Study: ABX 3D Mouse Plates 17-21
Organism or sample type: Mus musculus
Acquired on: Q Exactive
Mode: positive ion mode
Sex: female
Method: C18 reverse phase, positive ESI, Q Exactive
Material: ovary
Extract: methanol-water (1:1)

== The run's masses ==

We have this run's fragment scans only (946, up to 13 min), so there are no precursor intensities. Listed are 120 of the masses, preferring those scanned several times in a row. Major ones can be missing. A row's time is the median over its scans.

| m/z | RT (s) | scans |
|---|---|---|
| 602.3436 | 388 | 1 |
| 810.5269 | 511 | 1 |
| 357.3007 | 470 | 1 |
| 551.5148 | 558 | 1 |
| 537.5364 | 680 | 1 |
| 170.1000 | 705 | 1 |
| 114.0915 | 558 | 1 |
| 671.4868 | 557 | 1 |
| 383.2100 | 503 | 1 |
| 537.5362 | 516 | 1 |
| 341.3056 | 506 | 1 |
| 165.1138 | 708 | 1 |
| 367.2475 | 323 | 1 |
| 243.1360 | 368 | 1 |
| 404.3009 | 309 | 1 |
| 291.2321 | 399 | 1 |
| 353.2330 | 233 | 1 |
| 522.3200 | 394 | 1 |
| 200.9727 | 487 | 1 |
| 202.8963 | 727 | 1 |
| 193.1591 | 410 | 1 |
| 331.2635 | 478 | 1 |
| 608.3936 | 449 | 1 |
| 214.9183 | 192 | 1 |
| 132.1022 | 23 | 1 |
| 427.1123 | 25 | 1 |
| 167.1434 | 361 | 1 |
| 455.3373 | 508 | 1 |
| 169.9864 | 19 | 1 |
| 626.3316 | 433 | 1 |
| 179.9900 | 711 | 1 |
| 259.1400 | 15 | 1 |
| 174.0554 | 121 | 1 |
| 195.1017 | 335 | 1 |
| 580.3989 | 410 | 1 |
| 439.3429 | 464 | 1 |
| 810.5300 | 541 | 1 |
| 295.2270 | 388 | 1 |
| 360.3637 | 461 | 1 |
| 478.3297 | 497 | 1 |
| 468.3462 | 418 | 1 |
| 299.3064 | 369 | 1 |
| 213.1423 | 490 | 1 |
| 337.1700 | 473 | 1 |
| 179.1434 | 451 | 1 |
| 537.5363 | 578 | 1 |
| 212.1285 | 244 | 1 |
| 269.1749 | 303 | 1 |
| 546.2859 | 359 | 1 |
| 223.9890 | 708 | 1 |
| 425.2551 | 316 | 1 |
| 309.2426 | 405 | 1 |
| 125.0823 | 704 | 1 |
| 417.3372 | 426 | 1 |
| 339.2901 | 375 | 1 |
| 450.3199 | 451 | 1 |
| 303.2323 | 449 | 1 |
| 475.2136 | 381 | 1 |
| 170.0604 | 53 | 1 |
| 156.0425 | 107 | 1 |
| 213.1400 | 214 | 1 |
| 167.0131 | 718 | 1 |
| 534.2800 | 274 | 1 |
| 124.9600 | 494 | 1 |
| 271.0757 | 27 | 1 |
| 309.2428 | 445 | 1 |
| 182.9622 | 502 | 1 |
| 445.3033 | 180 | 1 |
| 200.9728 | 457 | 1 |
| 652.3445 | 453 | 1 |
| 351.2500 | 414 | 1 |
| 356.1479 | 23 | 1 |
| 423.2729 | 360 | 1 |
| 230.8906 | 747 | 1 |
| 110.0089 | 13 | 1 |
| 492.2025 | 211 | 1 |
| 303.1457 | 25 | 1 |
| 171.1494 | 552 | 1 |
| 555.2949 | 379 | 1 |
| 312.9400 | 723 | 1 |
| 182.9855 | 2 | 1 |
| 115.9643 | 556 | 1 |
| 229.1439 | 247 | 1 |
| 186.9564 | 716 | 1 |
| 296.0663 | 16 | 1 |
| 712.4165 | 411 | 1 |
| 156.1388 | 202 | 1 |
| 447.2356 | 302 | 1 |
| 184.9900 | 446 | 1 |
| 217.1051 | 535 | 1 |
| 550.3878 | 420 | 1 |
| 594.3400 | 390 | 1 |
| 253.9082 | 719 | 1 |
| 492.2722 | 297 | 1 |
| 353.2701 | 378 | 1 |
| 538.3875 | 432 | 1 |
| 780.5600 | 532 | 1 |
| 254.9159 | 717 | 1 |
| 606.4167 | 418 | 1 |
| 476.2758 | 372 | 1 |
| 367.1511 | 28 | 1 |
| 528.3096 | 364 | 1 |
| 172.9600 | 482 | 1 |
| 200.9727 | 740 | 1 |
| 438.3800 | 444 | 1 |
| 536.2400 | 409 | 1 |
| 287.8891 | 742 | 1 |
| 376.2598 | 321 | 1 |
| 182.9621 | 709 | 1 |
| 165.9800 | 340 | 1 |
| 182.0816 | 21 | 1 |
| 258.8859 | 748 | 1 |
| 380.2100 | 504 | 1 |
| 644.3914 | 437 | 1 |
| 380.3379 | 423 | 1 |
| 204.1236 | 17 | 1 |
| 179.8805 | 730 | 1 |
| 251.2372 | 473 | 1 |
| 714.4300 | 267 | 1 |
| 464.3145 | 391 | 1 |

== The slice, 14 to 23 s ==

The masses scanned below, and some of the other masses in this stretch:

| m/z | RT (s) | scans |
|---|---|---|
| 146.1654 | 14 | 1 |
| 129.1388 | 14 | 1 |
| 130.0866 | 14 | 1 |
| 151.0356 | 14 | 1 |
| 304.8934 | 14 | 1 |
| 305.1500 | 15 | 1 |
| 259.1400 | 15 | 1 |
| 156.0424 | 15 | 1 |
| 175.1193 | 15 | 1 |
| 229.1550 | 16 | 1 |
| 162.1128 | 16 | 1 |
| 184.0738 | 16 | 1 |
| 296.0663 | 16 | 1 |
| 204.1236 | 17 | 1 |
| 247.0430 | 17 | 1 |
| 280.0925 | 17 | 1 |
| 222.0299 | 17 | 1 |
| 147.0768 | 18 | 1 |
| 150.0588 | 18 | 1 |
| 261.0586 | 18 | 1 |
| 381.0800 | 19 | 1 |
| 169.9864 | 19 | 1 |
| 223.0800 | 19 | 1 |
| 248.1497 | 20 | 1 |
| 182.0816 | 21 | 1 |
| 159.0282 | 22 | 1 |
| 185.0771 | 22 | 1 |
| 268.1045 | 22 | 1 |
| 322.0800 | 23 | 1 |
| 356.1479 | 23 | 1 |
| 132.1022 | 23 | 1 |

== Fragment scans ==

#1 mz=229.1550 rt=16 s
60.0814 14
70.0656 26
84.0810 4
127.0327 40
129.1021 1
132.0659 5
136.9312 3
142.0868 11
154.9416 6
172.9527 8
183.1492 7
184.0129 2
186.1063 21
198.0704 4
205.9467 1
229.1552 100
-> Composition C11H21N2O3+; not identified further. A better scan would help confirm this.

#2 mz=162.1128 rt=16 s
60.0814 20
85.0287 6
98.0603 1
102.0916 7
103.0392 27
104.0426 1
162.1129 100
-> Composition C7H16NO3+; not identified further. (p = 1.00).
Peaks: 162.1129 precursor; 103.0392 C4H7O3+ loss of C3H9N; 102.0916 C5H12NO+ loss of C2H4O2; 85.0287 C4H5O2+; 60.0814 C3H10N+

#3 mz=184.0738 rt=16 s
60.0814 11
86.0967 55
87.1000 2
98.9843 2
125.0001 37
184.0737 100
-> [M]+, C5H15NO4P, C[N+](C)(C)CCOP(=O)(O)O, Phosphocholine [level 2].
Peaks: 184.0737 precursor; 125.0001 C2H6O4P+ loss of C3H9N; 98.9843 H4O4P+ loss of C5H11N; 86.0967 C5H12N+ loss of H3PO4; 60.0814 C3H10N+ protonated trimethylamine

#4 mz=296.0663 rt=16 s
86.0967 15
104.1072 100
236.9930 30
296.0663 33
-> Likely Glycero-3-phosphocholine, C[N+](C)(C)CCOP(=O)([O-])OCC(O)CO (C8H20NO6P, [M+K]+). (p = 0.87). Likely class: Glycerophospholipids.
Structure candidates for C8H20NO6P [M+K]+, most likely first: Glycero-3-phosphocholine, C[N+](C)(C)CCOP(=O)([O-])OCC(O)CO: 0.87; other: 0.13
Peaks: 296.0663 precursor; 236.9930 C5H11KO6P+ (*CCOP(=O)([O-])OCC(O)CO); 104.1072 C5H14NO+ choline; 86.0967 C5H12N+

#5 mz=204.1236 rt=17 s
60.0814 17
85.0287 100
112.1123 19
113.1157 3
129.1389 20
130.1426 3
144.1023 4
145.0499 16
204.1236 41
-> C9H18NO4, [M]+: Acetylcarnitine or an isomer (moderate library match). CC(=O)OC(CC(=O)O)C[N+](C)(C)C In shorthand, CAR 2:0.
Peaks: 204.1236 precursor; 145.0499 C6H9O4+ loss of C3H9N; 144.1023 C7H14NO2+ loss of C2H4O2; 85.0287 C4H5O2+; 60.0814 C3H10N+

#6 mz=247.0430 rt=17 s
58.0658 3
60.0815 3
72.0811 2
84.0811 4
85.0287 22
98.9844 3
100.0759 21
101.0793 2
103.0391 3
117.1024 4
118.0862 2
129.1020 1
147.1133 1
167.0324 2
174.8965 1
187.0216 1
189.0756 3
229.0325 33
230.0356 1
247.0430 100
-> Formula candidates: C5H15N2O5S2+, score 0.20. Mass differences fit H2O to 229.0325. Small ions: 103.0391 C4H7O3+, 85.0287 C4H5O2+. Possible markers: 85.0287 (the acylcarnitine marker).

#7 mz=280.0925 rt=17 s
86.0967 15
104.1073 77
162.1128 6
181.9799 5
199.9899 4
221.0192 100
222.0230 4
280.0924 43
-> Comes out with scan 4, and together they fit one molecule, C8H20NO6P, as [M+K]+ there and [M+Na]+ here. Glycero-3-phosphocholine, C[N+](C)(C)CCOP(=O)([O-])OCC(O)CO; C8H20NO6P, [M+Na]+. No standard was run. (p = 0.97).
Structure candidates for C8H20NO6P [M+Na]+, most likely first: Glycero-3-phosphocholine, C[N+](C)(C)CCOP(=O)([O-])OCC(O)CO: 0.97; other: 0.03
Peaks: 280.0924 precursor; 221.0192 C5H11NaO6P+ (*CCOP(=O)([O-])OCC(O)CO); 162.1128 C7H16NO3+; 104.1073 C5H14NO+ choline; 86.0967 C5H12N+

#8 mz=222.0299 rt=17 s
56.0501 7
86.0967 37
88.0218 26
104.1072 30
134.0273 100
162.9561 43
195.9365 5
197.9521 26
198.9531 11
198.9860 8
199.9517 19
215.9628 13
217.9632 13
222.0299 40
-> Best ion formula, uncertain: C5H14KNO4P+. Much of the strong signal is not assigned to this ion.

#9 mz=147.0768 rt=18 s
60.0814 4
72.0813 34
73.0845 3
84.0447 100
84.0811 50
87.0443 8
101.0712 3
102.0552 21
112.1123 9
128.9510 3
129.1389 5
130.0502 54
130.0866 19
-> Likely Glutamine, NC(=O)CCC(N)C(=O)O (C5H10N2O3, [M+H]+). (p = 0.87).
Structure candidates for C5H10N2O3 [M+H]+, most likely first: Glutamine, NC(=O)CCC(N)C(=O)O: 0.87; other: 0.13
Peaks: 130.0502 C5H8NO3+ loss of NH3; 102.0552 C4H8NO2+ loss of CH3NO; 87.0443 C4H7O2+ loss of CH4N2O; 84.0447 C4H6NO+ loss of CH5NO2; 72.0813 C4H10N+ loss of CHNO3

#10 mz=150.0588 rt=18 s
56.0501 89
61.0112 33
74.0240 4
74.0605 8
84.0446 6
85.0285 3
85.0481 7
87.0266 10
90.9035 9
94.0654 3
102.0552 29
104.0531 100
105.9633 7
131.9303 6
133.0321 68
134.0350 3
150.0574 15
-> Neutral formula C5H11NO2S ([M+H]+); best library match Methionine, SMILES CSCCC(N)C(=O)O.
Peaks: 150.0574 precursor; 133.0321 C5H9O2S+ loss of NH3; 104.0531 C4H10NS+ loss of CH2O2; 102.0552 C4H8NO2+ loss of CH4S; 87.0266 C4H7S+ loss of CH5NO2; 85.0285 C4H5O2+; 84.0446 C4H6NO+; 74.0605 C3H8NO+ loss of C2H4OS; 74.0240 C2H4NO2+ loss of C3H8S; 61.0112 C2H5S+ loss of C3H7NO2; 56.0501 C3H6N+ loss of C2H6O2S

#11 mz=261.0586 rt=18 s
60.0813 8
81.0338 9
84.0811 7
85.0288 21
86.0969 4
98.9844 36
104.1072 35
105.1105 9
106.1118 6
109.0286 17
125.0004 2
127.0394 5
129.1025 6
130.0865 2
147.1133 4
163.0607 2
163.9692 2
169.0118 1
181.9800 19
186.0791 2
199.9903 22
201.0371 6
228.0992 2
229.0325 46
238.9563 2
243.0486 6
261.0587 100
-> Mass differences fit H2O to 243.0486, CH4O to 229.0325, C2H4O2 to 201.0371. Small ions: 109.0286 C6H5O2+, 85.0288 C4H5O2+, 81.0338 C5H5O+, 60.0813 C3H10N+. Possible markers: 85.0288 (the acylcarnitine marker).

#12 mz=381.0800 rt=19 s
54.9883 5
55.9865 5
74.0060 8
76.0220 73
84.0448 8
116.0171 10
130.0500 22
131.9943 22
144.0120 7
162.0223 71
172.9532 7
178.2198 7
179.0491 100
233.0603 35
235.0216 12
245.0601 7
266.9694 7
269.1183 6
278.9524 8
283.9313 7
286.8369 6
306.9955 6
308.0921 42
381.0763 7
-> Likely inorganic or metal-containing ion. A better scan would help confirm this. (p = 0.78)

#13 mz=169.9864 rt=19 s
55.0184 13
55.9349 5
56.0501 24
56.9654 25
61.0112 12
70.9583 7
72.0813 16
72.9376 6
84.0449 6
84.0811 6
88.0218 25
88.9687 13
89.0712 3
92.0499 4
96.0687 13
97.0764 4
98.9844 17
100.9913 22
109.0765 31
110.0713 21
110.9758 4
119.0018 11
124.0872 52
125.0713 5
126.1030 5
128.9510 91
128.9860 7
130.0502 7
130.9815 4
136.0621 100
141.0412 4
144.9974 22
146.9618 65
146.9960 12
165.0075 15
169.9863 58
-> Likely inorganic or metal-containing ion. A better scan would help confirm this. (p = 0.78)

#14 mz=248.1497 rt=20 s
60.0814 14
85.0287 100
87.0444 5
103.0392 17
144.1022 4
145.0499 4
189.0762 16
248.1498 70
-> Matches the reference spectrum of CAR 4:0;O: C11H21NO5, ion [M+H]+. Only the carbons, unsaturation and extra oxygens of the chain are known.
Peaks: 248.1498 precursor; 189.0762 C8H13O5+ loss of C3H9N; 144.1022 C7H14NO2+; 103.0392 C4H7O3+; 85.0287 C4H5O2+; 60.0814 C3H10N+

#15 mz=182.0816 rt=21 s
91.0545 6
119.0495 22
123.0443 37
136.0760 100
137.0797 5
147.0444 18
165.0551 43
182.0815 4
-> Putatively Tyrosine (C9H11NO3, [M+H]+): NC(Cc1ccc(O)cc1)C(=O)O No standard was run, so an isomer is possible.
Peaks: 182.0815 precursor; 165.0551 C9H9O3+ loss of NH3; 147.0444 C9H7O2+ loss of H2O + NH3; 136.0760 C8H10NO+ loss of CH2O2; 123.0443 C7H7O2+ loss of C2H5NO; 119.0495 C8H7O+ loss of CH5NO2; 91.0545 C7H7+ loss of C2H5NO3

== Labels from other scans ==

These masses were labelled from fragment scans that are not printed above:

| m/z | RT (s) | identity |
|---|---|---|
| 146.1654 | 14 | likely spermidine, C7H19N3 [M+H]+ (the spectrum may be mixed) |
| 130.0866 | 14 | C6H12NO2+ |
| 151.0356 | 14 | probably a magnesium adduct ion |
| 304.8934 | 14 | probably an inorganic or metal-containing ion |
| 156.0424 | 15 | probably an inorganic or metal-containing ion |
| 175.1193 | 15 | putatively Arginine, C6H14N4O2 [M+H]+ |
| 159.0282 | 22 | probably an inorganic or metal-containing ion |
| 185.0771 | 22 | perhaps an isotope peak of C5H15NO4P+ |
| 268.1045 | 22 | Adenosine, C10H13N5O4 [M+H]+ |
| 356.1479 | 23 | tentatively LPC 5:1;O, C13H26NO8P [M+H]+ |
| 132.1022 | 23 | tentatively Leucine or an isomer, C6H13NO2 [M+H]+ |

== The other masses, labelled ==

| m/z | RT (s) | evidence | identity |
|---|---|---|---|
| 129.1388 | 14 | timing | probably [M+H-NH3]+ of the molecule that gives 146.1654 (likely spermidine) |
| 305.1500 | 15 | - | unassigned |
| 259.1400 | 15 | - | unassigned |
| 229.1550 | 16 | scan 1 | probably C11H21N2O3+ |
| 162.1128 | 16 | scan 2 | C7H16NO3+ |
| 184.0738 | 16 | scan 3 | putatively Phosphocholine, C5H15NO4P [M]+ |
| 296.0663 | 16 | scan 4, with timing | probably [M+K]+ of the molecule that gives 280.0925 (Glycero-3-phosphocholine) |
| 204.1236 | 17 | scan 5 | tentatively Acetylcarnitine or an isomer, C9H18NO4 [M]+ |
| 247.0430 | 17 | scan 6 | unassigned |
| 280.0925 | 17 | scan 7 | Glycero-3-phosphocholine, C8H20NO6P [M+Na]+ |
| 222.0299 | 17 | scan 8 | tentatively C5H14KNO4P+ (the spectrum may be mixed) |
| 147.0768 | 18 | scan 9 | likely Glutamine, C5H10N2O3 [M+H]+ |
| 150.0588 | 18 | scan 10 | putatively Methionine, C5H11NO2S [M+H]+ |
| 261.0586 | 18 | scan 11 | unassigned |
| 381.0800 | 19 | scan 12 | probably an inorganic or metal-containing ion |
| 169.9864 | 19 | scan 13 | probably an inorganic or metal-containing ion |
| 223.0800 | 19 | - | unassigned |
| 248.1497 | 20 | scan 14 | putatively CAR 4:0;O, C11H21NO5 [M+H]+ |
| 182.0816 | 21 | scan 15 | putatively Tyrosine, C9H11NO3 [M+H]+ |
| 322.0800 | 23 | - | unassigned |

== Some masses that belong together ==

- At 14 s, 2 masses probably come from one molecule, likely spermidine (C7H19N3): 146.1654 [M+H]+ and 129.1388 [M+H-NH3]+.
- At 17 s, 2 masses probably come from one molecule, Glycero-3-phosphocholine (C8H20NO6P): 280.0925 [M+Na]+ and 296.0663 [M+K]+.